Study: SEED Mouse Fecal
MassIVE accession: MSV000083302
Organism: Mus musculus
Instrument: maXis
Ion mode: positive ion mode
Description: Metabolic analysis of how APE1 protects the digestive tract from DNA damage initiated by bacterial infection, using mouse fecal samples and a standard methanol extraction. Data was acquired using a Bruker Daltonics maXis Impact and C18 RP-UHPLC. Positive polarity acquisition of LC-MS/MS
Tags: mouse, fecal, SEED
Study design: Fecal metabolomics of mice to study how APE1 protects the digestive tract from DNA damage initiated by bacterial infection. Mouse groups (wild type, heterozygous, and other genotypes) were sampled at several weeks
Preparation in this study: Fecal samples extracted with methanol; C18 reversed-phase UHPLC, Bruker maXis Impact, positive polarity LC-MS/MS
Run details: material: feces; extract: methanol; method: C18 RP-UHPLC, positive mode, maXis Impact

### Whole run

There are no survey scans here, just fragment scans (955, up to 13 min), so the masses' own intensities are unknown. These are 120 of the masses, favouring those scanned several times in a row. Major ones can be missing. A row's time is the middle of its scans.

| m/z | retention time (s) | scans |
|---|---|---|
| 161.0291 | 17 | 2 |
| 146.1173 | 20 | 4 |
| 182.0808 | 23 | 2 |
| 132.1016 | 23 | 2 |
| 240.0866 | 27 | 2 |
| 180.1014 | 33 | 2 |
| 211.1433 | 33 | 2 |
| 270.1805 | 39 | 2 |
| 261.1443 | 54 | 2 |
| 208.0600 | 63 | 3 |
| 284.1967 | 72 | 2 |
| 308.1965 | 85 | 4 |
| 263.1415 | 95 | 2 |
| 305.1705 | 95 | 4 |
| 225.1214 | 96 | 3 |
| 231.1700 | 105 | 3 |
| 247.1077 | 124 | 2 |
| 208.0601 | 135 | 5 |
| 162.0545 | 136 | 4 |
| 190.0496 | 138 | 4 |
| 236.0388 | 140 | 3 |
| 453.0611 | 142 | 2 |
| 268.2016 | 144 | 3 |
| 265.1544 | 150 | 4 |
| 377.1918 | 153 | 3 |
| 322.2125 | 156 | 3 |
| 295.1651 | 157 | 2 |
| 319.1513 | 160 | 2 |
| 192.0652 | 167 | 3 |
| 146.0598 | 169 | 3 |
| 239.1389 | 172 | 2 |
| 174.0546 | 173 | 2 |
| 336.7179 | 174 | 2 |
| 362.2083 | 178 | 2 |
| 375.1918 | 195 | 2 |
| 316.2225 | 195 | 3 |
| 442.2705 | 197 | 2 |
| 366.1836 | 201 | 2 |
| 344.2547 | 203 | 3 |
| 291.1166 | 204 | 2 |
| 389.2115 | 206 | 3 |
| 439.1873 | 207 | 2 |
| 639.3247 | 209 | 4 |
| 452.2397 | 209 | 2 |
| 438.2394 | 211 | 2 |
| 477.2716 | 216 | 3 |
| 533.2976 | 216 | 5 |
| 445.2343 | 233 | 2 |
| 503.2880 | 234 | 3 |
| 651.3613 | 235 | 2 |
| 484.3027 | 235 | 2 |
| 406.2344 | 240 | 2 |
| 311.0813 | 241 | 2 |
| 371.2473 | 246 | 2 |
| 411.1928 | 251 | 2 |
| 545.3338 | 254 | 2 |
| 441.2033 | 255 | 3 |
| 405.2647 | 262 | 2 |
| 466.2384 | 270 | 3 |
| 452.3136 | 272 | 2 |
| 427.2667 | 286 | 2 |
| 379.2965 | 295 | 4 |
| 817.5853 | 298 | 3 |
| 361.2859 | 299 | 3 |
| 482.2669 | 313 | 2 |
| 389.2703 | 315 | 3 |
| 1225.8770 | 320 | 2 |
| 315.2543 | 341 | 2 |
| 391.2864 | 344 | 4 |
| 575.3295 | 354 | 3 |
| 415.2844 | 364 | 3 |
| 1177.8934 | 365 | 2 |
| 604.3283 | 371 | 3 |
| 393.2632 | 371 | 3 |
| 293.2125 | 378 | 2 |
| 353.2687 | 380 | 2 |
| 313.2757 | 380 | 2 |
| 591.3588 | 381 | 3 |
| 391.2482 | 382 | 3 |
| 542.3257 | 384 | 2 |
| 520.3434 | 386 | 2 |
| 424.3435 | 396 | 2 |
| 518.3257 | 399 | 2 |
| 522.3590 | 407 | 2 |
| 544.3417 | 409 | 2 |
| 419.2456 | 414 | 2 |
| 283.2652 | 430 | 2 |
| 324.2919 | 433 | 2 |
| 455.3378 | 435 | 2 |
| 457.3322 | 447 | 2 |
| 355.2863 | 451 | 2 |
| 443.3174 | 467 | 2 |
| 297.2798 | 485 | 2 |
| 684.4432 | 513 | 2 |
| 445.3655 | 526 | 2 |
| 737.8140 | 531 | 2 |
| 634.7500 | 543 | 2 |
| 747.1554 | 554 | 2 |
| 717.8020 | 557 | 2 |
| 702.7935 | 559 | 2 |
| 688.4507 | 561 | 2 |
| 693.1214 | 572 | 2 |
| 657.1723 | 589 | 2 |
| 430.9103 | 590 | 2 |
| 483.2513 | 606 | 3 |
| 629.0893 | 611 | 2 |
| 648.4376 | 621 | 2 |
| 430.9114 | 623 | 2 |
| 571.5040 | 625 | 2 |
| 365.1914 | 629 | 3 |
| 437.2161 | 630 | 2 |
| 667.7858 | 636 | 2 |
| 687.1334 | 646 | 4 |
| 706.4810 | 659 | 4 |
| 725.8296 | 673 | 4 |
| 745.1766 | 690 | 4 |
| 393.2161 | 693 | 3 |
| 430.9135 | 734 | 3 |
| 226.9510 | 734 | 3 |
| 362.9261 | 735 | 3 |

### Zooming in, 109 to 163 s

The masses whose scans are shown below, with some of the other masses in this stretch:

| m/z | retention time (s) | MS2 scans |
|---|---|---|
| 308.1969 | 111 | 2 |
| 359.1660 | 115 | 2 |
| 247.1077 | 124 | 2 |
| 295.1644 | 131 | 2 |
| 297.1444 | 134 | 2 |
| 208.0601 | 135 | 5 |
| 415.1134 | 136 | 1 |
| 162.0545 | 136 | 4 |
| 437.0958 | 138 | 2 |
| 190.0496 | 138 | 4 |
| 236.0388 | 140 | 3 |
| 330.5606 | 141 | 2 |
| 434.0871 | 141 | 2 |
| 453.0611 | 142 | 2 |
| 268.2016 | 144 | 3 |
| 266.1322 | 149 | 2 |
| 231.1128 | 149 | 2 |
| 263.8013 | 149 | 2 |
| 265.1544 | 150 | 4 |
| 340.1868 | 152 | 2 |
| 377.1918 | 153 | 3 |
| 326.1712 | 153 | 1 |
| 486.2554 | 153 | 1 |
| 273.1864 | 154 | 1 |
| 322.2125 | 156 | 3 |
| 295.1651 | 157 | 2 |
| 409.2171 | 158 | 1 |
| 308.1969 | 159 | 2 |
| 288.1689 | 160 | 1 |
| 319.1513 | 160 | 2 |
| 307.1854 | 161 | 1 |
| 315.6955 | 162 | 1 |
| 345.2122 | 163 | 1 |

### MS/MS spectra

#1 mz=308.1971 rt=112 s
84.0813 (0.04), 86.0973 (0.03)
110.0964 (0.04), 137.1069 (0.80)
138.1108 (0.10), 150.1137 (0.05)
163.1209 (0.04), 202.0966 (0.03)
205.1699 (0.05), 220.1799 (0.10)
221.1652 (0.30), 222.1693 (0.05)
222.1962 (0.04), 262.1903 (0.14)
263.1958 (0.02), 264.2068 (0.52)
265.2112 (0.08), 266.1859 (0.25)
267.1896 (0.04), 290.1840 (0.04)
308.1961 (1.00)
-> Ion C16H26N3O3+, likely [M+H]+ of C16H25N3O3; structure open. Confidence 0.76. Class: Carboxylic acids and derivatives. This scan alone may not settle the call.
Annotated peaks: 84.0813 C5H10N+; 110.0964 C7H12N+ (loss of C9H14N2O3); 137.1069 C8H13N2+ (loss of C8H13NO3); 150.1137 C6H16NO3+ (loss of C10H10N2); 205.1699 C13H21N2+ (loss of C3H5NO3); 220.1799 C13H22N3+ (loss of C3H4O3); 221.1652 C13H21N2O+ (loss of C3H5NO2); 222.1962 C13H24N3+ (loss of C3H2O3); 262.1903 C15H24N3O+ (loss of CH2O2); 264.2068 C15H26N3O+ (loss of CO2); 266.1859 C14H24N3O2+ (loss of C2H2O); 290.1840 C16H24N3O2+ (loss of H2O); 308.1961 C16H26N3O3+ (precursor)

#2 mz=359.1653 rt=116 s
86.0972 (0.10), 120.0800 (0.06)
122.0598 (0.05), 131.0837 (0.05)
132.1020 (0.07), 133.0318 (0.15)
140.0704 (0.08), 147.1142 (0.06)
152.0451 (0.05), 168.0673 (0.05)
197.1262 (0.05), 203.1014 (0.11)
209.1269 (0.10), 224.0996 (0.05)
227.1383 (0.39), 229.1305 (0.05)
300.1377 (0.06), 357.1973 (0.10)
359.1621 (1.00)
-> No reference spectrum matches. Formula candidates: C16H27N2O5S+ 0.10. Small ions: 86.0972 C5H12N+.

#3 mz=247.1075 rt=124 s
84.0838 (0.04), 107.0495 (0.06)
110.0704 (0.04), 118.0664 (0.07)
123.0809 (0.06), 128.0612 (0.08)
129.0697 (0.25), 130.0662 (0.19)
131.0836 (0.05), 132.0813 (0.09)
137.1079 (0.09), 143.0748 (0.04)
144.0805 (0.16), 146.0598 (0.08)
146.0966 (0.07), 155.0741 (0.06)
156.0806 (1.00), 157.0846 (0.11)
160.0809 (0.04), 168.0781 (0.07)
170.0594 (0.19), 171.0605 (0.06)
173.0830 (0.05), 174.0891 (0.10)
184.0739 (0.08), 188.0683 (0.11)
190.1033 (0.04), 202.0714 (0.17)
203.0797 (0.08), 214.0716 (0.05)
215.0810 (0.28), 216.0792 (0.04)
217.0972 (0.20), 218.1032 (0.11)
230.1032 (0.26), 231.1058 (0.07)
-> Composition C13H15N2O3+; not identified further. Confidence 1.00.
Annotated peaks: 107.0495 C7H7O+ (loss of C6H8N2O2); 118.0664 C8H8N+ (loss of C5H7NO3); 123.0809 C8H11O+ (loss of C5H4N2O2); 129.0697 C10H9+ (loss of C3H6N2O3); 130.0662 C9H8N+ (loss of C4H7NO3); 131.0836 C5H11N2O2+ (loss of C8H4O); 132.0813 C9H10N+ (loss of C4H5NO3); 144.0805 C10H10N+ (loss of C3H5NO3); 146.0598 C9H8NO+ (loss of C4H7NO2); 146.0966 C10H12N+ (loss of C3H3NO3); 156.0806 C11H10N+ (loss of C2H5NO3); 170.0594 C11H8NO+ (loss of C2H7NO2); 215.0810 C12H11N2O2+ (loss of CH4O); 217.0972 C12H13N2O2+ (loss of CH2O)
Structure candidates for C13H14N2O3 [M+H]+, most likely first: 0.18 O=C(O)C1Cc2c([nH]c3ccccc23)C(CO)N1; 0.82 something else

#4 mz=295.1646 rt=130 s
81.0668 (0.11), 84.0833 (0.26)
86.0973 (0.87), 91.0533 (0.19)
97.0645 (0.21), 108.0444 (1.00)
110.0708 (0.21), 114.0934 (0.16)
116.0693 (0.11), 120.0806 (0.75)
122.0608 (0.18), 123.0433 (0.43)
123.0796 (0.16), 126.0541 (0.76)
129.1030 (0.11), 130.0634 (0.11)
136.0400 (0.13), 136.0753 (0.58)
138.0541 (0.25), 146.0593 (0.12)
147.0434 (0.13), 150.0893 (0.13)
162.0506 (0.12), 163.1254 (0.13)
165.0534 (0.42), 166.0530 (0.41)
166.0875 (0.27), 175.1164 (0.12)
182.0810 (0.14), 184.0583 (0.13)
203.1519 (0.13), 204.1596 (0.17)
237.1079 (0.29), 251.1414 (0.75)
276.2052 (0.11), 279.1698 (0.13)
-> [M+H]+ of C15H22N2O4; a weak lead is H-Tyr-Leu-OH, CC(C)CC(NC(=O)C(N)Cc1ccc(O)cc1)C(=O)O or something close to it. Confidence 0.68. Class: Carboxylic acids and derivatives. This scan alone may not settle the call.
Annotated peaks: 86.0973 C5H12N+; 91.0533 C7H7+; 97.0645 C6H9O+ (loss of C9H14N2O3); 108.0444 C6H6NO+ (loss of C9H17NO3); 114.0934 C6H12NO+ (loss of C9H11NO3); 116.0693 C5H10NO2+ (loss of C10H13NO2); 120.0806 C8H10N+ (loss of C7H13NO4); 122.0608 C7H8NO+ (loss of C8H15NO3); 123.0433 C7H7O2+ (loss of C8H16N2O2); 123.0796 C8H11O+ (loss of C7H12N2O3); 126.0541 C6H8NO2+ (loss of C9H15NO2); 129.1030 C6H13N2O+ (loss of C9H10O3); 136.0400 C7H6NO2+ (loss of C8H17NO2); 136.0753 C8H10NO+ (loss of C7H13NO3); 138.0541 C7H8NO2+ (loss of C8H15NO2); 146.0593 C9H8NO+ (loss of C6H15NO3); 147.0434 C9H7O2+ (loss of C6H16N2O2); 165.0534 C9H9O3+ (loss of C6H14N2O); 166.0875 C9H12NO2+ (loss of C6H11NO2); 182.0810 C9H12NO3+ (loss of C6H11NO); 251.1414 C13H19N2O3+ (loss of C2H4O)
Structure candidates for C15H22N2O4 [M+H]+, most likely first: 0.08 H-Tyr-Leu-OH, CC(C)CC(NC(=O)C(N)Cc1ccc(O)cc1)C(=O)O; 0.05 H-Tyr-Ile-OH, CCC(C)C(NC(=O)C(N)Cc1ccc(O)cc1)C(=O)O; 0.03 H-Leu-Tyr-OH, CC(C)CC(N)C(=O)NC(Cc1ccc(O)cc1)C(=O)O; 0.84 something else

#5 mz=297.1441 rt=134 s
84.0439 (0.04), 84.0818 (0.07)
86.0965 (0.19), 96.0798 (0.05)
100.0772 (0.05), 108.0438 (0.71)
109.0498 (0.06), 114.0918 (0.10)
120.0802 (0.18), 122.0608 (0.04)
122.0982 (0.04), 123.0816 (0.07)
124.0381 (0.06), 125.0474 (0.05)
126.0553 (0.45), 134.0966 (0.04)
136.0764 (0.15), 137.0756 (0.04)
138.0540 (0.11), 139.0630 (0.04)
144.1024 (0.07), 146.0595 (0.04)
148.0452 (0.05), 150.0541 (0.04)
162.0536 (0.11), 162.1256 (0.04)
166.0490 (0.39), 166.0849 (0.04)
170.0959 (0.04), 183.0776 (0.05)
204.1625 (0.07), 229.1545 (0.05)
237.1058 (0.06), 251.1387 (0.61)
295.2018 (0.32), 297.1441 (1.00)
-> Ion C14H21N2O5+, likely [M+H]+ of C14H20N2O5; structure open. Confidence 0.89. Class: Carboxylic acids and derivatives.
Annotated peaks: 84.0439 C4H6NO+; 84.0818 C5H10N+; 86.0965 C5H12N+; 96.0798 C6H10N+; 100.0772 C5H10NO+ (loss of C9H11NO4); 108.0438 C6H6NO+ (loss of C8H15NO4); 114.0918 C6H12NO+ (loss of C8H9NO4); 120.0802 C8H10N+ (loss of C6H11NO5); 122.0608 C7H8NO+ (loss of C7H13NO4); 122.0982 C8H12N+ (loss of C6H9NO5); 123.0816 C8H11O+ (loss of C6H10N2O4); 124.0381 C6H6NO2+ (loss of C8H15NO3); 126.0553 C6H8NO2+ (loss of C8H13NO3); 134.0966 C9H12N+ (loss of C5H9NO5); 136.0764 C8H10NO+ (loss of C6H11NO4); 138.0540 C7H8NO2+ (loss of C7H13NO3); 144.1024 C7H14NO2+ (loss of C7H7NO3); 146.0595 C9H8NO+ (loss of C5H13NO4); 150.0541 C8H8NO2+ (loss of C6H13NO3); 166.0490 C8H8NO3+ (loss of C6H13NO2); 170.0959 C12H12N+; 183.0776 C8H11N2O3+ (loss of C6H10O2); 251.1387 C13H19N2O3+ (loss of CH2O2); 297.1441 C14H21N2O5+ (precursor)

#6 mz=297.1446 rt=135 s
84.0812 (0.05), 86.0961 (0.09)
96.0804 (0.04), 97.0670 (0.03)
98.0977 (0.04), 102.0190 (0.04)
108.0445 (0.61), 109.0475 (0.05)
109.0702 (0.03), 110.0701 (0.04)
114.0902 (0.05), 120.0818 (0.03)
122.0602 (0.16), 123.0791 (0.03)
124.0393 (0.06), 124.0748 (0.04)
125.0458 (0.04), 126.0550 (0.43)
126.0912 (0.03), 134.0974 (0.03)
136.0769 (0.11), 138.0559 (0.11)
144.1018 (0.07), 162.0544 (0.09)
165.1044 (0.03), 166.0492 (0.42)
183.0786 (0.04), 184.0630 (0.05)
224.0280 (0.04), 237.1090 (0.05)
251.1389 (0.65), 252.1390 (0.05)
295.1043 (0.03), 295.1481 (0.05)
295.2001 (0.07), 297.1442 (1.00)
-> Ion C14H21N2O5+, likely [M+H]+ of C14H20N2O5; structure open. Confidence 0.91. Class: Carboxylic acids and derivatives.
Annotated peaks: 84.0812 C5H10N+; 86.0961 C5H12N+; 96.0804 C6H10N+; 98.0977 C6H12N+ (loss of C8H9NO5); 102.0190 C3H4NO3+ (loss of C11H17NO2); 108.0445 C6H6NO+ (loss of C8H15NO4); 114.0902 C6H12NO+ (loss of C8H9NO4); 120.0818 C8H10N+ (loss of C6H11NO5); 122.0602 C7H8NO+ (loss of C7H13NO4); 123.0791 C8H11O+ (loss of C6H10N2O4); 124.0393 C6H6NO2+ (loss of C8H15NO3); 124.0748 C7H10NO+ (loss of C7H11NO4); 125.0458 C3H9O5+ (loss of C11H12N2); 126.0550 C6H8NO2+ (loss of C8H13NO3); 126.0912 C7H12NO+ (loss of C7H9NO4); 134.0974 C9H12N+ (loss of C5H9NO5); 136.0769 C8H10NO+ (loss of C6H11NO4); 138.0559 C7H8NO2+ (loss of C7H13NO3); 144.1018 C7H14NO2+ (loss of C7H7NO3); 162.0544 C9H8NO2+ (loss of C5H13NO3); 165.1044 C9H13N2O+ (loss of C5H8O4); 166.0492 C8H8NO3+ (loss of C6H13NO2); 183.0786 C8H11N2O3+ (loss of C6H10O2); 251.1389 C13H19N2O3+ (loss of CH2O2); 297.1442 C14H21N2O5+ (precursor)

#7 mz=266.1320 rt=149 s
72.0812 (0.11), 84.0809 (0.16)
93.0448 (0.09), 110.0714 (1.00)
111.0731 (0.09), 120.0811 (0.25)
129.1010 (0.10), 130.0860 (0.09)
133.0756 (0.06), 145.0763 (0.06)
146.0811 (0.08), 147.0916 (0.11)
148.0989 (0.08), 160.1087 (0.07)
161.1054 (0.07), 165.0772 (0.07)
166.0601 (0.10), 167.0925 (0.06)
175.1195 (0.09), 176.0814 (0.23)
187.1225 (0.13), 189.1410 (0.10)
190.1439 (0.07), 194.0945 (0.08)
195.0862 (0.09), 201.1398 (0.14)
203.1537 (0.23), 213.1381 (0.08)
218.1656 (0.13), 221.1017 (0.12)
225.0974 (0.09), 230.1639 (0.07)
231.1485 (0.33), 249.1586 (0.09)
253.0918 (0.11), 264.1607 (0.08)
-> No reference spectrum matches. No confident formula. Small ions: 146.0811 C6H12NO3+, 84.0809 C5H10N+, 72.0812 C4H10N+.

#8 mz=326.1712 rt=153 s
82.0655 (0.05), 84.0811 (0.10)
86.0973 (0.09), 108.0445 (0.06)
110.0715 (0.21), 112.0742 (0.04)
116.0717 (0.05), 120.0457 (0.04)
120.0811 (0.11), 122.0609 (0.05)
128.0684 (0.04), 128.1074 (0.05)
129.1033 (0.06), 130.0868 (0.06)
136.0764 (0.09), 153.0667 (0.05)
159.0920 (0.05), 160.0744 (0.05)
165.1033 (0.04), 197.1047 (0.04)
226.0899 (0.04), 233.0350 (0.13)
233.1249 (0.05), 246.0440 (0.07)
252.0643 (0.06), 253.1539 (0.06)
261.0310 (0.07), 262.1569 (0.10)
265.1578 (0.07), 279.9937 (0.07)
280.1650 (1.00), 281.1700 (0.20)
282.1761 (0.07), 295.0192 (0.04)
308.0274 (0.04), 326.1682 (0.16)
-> Ion C15H24N3O5+, likely [M+H]+ of C15H23N3O5; structure open. Confidence 0.75. Class: Carboxylic acids and derivatives. This scan alone may not settle the call.
Annotated peaks: 82.0655 C5H8N+; 84.0811 C5H10N+; 86.0973 C5H12N+; 108.0445 C6H6NO+; 110.0715 C5H8N3+; 116.0717 C5H10NO2+; 120.0811 C8H10N+; 122.0609 C7H8NO+; 128.1074 C7H14NO+ (loss of C8H10N2O4); 129.1033 C6H13N2O+ (loss of C9H11NO4); 130.0868 C6H12NO2+ (loss of C9H12N2O3); 136.0764 C8H10NO+ (loss of C7H14N2O4); 153.0667 C7H9N2O2+ (loss of C8H15NO3); 159.0920 C10H11N2+ (loss of C5H13NO5); 165.1033 C9H13N2O+ (loss of C6H11NO4); 253.1539 C13H21N2O3+ (loss of C2H3NO2); 262.1569 C14H20N3O2+ (loss of CH2O2 + H2O); 265.1578 C14H21N2O3+ (loss of CH3NO2); 280.1650 C14H22N3O3+ (loss of CH2O2); 326.1682 C15H24N3O5+ (precursor)
Structure candidates for C15H23N3O5 [M+H]+, most likely first: 0.14 O=C(O)CCCCCCCC(=O)NC(Cc1cnc[nH]1)C(=O)O (in silico); 0.86 something else

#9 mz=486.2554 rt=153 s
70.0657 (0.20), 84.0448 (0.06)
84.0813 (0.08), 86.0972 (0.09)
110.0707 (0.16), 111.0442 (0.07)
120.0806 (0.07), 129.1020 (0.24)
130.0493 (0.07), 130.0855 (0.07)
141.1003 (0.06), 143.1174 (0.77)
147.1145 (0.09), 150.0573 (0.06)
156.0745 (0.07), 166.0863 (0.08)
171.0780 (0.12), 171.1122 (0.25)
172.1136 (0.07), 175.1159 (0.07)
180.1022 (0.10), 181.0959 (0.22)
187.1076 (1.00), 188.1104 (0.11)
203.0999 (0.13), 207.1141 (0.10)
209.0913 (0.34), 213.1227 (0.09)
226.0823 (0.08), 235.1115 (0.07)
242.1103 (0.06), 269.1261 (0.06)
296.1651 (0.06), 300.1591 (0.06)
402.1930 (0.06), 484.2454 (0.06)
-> Ion C21H36N5O8+, likely [M+H]+ of C21H35N5O8; structure open. This scan alone may not settle the call. Confidence 0.72.
Annotated peaks: 70.0657 C4H8N+; 84.0448 C4H6NO+; 84.0813 C5H10N+; 86.0972 C5H12N+; 110.0707 C5H8N3+; 111.0442 C6H7O2+; 120.0806 C8H10N+; 129.1020 C6H13N2O+; 130.0493 C5H8NO3+; 143.1174 C7H15N2O+; 147.1145 C6H15N2O2+; 166.0863 C9H12NO2+; 171.0780 C7H11N2O3+; 180.1022 C10H14NO2+; 187.1076 C8H15N2O3+; 207.1141 C11H15N2O2+; 226.0823 C9H12N3O4+; 235.1115 C17H15O+; 242.1103 C5H16N5O6+; 296.1651 C19H22NO2+

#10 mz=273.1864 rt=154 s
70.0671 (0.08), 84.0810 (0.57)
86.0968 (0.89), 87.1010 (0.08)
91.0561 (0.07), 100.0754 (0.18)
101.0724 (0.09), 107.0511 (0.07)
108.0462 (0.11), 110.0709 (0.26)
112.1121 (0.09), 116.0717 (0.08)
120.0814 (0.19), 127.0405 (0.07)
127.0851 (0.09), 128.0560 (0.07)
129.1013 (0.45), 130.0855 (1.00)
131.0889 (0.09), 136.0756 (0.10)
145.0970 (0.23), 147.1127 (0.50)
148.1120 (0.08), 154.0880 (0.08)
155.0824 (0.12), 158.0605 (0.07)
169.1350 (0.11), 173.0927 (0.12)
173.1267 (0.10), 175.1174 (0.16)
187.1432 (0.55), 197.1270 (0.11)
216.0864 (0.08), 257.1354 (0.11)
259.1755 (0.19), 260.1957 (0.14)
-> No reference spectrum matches. No confident formula. Small ions: 112.1121 C7H14N+, 86.0968 C5H12N+, 84.0810 C5H10N+, 70.0671 C4H8N+.

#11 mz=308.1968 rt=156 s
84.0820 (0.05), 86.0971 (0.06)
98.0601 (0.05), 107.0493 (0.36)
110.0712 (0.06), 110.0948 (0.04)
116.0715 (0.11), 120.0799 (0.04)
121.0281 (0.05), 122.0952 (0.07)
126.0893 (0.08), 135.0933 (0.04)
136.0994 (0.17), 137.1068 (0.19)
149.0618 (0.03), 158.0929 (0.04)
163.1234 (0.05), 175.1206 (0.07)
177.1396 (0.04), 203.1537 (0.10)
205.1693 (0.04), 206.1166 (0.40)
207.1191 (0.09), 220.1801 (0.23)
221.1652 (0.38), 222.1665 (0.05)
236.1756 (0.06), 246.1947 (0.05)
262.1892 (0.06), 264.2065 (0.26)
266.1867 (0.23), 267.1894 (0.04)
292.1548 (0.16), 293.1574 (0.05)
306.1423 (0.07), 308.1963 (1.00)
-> Best ion formula, uncertain: C16H26N3O3+. This scan alone may not settle the call. Confidence 0.56.
Annotated peaks: 84.0820 C5H10N+; 86.0971 C5H12N+; 98.0601 C5H8NO+; 107.0493 C7H7O+; 110.0712 C5H8N3+ (loss of C11H18O3); 116.0715 C5H10NO2+ (loss of C11H16N2O); 120.0799 C8H10N+ (loss of C8H16N2O3); 121.0281 C7H5O2+ (loss of C9H21N3O); 122.0952 C8H12N+ (loss of C8H14N2O3); 135.0933 C8H11N2+ (loss of C8H15NO3); 137.1068 C8H13N2+ (loss of C8H13NO3); 149.0618 C9H9O2+ (loss of C7H17N3O); 158.0929 C6H12N3O2+ (loss of C10H14O); 163.1234 C10H15N2+ (loss of C6H11NO3); 177.1396 C11H17N2+ (loss of C5H9NO3); 203.1537 C13H19N2+ (loss of C3H7NO3); 205.1693 C13H21N2+ (loss of C3H5NO3); 206.1166 C12H16NO2+ (loss of C4H10N2O); 220.1801 C13H22N3+ (loss of C3H4O3); 221.1652 C13H21N2O+ (loss of C3H5NO2); 236.1756 C13H22N3O+ (loss of C3H4O2); 264.2065 C15H26N3O+ (loss of CO2); 266.1867 C14H24N3O2+ (loss of C2H2O); 308.1963 C16H26N3O3+ (precursor)

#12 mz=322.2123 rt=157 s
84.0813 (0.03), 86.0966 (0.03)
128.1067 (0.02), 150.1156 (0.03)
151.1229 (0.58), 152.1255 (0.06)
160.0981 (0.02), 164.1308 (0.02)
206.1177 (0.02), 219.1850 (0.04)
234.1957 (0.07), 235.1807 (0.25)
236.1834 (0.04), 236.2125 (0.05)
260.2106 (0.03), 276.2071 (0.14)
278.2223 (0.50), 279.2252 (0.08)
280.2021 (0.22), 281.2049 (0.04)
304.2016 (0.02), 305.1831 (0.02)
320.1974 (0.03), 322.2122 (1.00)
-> Best ion formula, uncertain: C17H28N3O3+. This scan alone may not settle the call. Confidence 0.89.
Annotated peaks: 84.0813 C5H10N+; 86.0966 C5H12N+; 151.1229 C9H15N2+ (loss of C8H13NO3); 206.1177 C12H16NO2+ (loss of C5H12N2O); 219.1850 C14H23N2+ (loss of C3H5NO3); 234.1957 C14H24N3+ (loss of C3H4O3); 235.1807 C14H23N2O+ (loss of C3H5NO2); 236.2125 C14H26N3+ (loss of C3H2O3); 276.2071 C16H26N3O+ (loss of CH2O2); 278.2223 C16H28N3O+ (loss of CO2); 280.2021 C15H26N3O2+ (loss of C2H2O); 322.2122 C17H28N3O3+ (precursor)

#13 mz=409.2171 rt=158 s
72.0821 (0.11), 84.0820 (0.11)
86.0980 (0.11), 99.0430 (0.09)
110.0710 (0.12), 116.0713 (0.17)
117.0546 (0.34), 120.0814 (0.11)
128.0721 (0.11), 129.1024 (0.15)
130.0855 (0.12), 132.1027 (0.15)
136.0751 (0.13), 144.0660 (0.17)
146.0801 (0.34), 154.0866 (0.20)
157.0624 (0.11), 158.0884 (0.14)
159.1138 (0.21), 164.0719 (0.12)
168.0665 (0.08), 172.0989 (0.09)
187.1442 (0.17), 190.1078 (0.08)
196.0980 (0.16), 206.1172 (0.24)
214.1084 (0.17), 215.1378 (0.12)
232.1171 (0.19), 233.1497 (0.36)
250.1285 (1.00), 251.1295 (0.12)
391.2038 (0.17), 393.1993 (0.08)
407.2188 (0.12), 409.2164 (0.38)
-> Ion C17H33N2O9+, likely [M+H]+ of C17H32N2O9; structure open. Confidence 0.82.
Annotated peaks: 72.0821 C4H10N+; 84.0820 C5H10N+; 86.0980 C5H12N+; 99.0430 C5H7O2+; 116.0713 C5H10NO2+; 117.0546 C5H9O3+; 120.0814 C8H10N+; 128.0721 C6H10NO2+; 129.1024 C6H13N2O+; 130.0855 C6H12NO2+; 132.1027 C6H14NO2+; 136.0751 C8H10NO+; 144.0660 C6H10NO3+; 146.0801 C6H12NO3+; 154.0866 C8H12NO2+; 157.0624 C6H9N2O3+; 159.1138 C7H15N2O2+; 164.0719 C9H10NO2+; 168.0665 C8H10NO3+; 172.0989 C8H14NO3+; 187.1442 C9H19N2O2+; 190.1078 C8H16NO4+; 196.0980 C10H14NO3+; 206.1172 C12H16NO2+; 214.1084 C10H16NO4+ (loss of C7H17NO5); 215.1378 C10H19N2O3+ (loss of C7H14O6); 232.1171 C10H18NO5+ (loss of C7H15NO4); 233.1497 C10H21N2O4+ (loss of C7H12O5); 250.1285 C10H20NO6+ (loss of C7H13NO3); 409.2164 C17H33N2O9+ (precursor)

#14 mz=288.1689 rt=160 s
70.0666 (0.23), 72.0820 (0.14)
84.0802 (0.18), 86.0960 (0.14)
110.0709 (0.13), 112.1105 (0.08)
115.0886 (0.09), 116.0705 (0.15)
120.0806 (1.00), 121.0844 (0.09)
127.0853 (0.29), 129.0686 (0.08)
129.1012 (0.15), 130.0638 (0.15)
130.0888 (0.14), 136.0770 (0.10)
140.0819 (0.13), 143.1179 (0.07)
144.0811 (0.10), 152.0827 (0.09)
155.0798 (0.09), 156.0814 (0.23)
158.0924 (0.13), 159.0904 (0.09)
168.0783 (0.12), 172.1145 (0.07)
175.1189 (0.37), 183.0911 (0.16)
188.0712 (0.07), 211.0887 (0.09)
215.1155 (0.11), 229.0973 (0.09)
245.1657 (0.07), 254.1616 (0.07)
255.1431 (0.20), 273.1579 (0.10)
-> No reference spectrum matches. Formula candidates: C11H22N5O4+ 0.15. Small ions: 116.0705 C5H10NO2+, 115.0886 C5H11N2O+, 86.0960 C5H12N+, 84.0802 C5H10N+, 72.0820 C4H10N+, 70.0666 C4H8N+.

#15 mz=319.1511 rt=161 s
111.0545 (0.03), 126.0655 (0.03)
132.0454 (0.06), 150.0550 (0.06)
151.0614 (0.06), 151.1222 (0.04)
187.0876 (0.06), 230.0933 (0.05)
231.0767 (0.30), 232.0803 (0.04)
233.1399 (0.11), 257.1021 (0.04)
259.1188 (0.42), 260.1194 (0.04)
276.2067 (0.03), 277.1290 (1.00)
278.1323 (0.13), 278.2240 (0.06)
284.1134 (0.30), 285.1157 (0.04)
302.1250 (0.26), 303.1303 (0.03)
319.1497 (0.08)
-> Best ion formula, uncertain: C14H19N6O3+. This scan alone may not settle the call. Confidence 0.73.
Annotated peaks: 132.0454 C8H6NO+ (loss of C6H13N5O2); 150.0550 C8H8NO2+ (loss of C6H11N5O); 151.0614 C6H7N4O+ (loss of C8H12N2O2); 151.1222 C9H15N2+ (loss of C5H4N4O3); 187.0876 C11H11N2O+ (loss of C3H8N4O2); 230.0933 C12H12N3O2+ (loss of C2H7N3O); 231.0767 C12H11N2O3+ (loss of C2H8N4); 233.1399 C12H17N4O+ (loss of C2H2N2O2); 259.1188 C13H15N4O2+ (loss of CH4N2O); 277.1290 C13H17N4O3+ (loss of CH2N2); 284.1134 C14H14N5O2+ (loss of H2O + NH3); 302.1250 C14H16N5O3+ (loss of NH3); 319.1497 C14H19N6O3+ (precursor)

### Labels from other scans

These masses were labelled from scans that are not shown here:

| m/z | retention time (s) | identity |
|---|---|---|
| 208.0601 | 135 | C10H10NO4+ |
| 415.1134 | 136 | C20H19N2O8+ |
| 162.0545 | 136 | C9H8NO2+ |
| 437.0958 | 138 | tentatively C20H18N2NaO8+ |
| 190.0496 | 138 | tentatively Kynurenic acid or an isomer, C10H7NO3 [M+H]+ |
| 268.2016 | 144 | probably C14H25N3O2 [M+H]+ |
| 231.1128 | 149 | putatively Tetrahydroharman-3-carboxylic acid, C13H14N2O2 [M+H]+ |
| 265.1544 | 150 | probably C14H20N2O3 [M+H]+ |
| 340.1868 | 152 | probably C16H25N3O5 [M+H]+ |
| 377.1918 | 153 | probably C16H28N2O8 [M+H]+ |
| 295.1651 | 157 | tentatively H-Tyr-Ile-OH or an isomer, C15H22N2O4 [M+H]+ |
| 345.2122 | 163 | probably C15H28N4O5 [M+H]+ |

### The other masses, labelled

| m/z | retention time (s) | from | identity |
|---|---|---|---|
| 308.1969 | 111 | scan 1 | probably C16H25N3O3 [M+H]+ |
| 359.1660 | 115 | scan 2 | unknown |
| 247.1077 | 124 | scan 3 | C13H15N2O3+ |
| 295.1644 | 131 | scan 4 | tentatively H-Tyr-Leu-OH or an isomer, C15H22N2O4 [M+H]+ |
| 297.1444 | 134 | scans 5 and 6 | probably C14H20N2O5 [M+H]+ |
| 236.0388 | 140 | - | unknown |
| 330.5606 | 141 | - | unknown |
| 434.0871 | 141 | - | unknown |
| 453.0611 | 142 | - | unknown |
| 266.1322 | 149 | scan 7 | unknown |
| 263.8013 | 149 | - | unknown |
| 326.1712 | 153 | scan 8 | probably C15H23N3O5 [M+H]+ |
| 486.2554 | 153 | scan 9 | probably C21H35N5O8 [M+H]+ |
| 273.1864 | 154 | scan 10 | unknown |
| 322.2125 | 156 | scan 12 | tentatively C17H28N3O3+ |
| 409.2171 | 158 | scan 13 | probably C17H32N2O9 [M+H]+ |
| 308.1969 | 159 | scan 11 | tentatively C16H26N3O3+ |
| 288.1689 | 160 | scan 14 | unknown |
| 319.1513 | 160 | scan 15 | tentatively C14H19N6O3+ |
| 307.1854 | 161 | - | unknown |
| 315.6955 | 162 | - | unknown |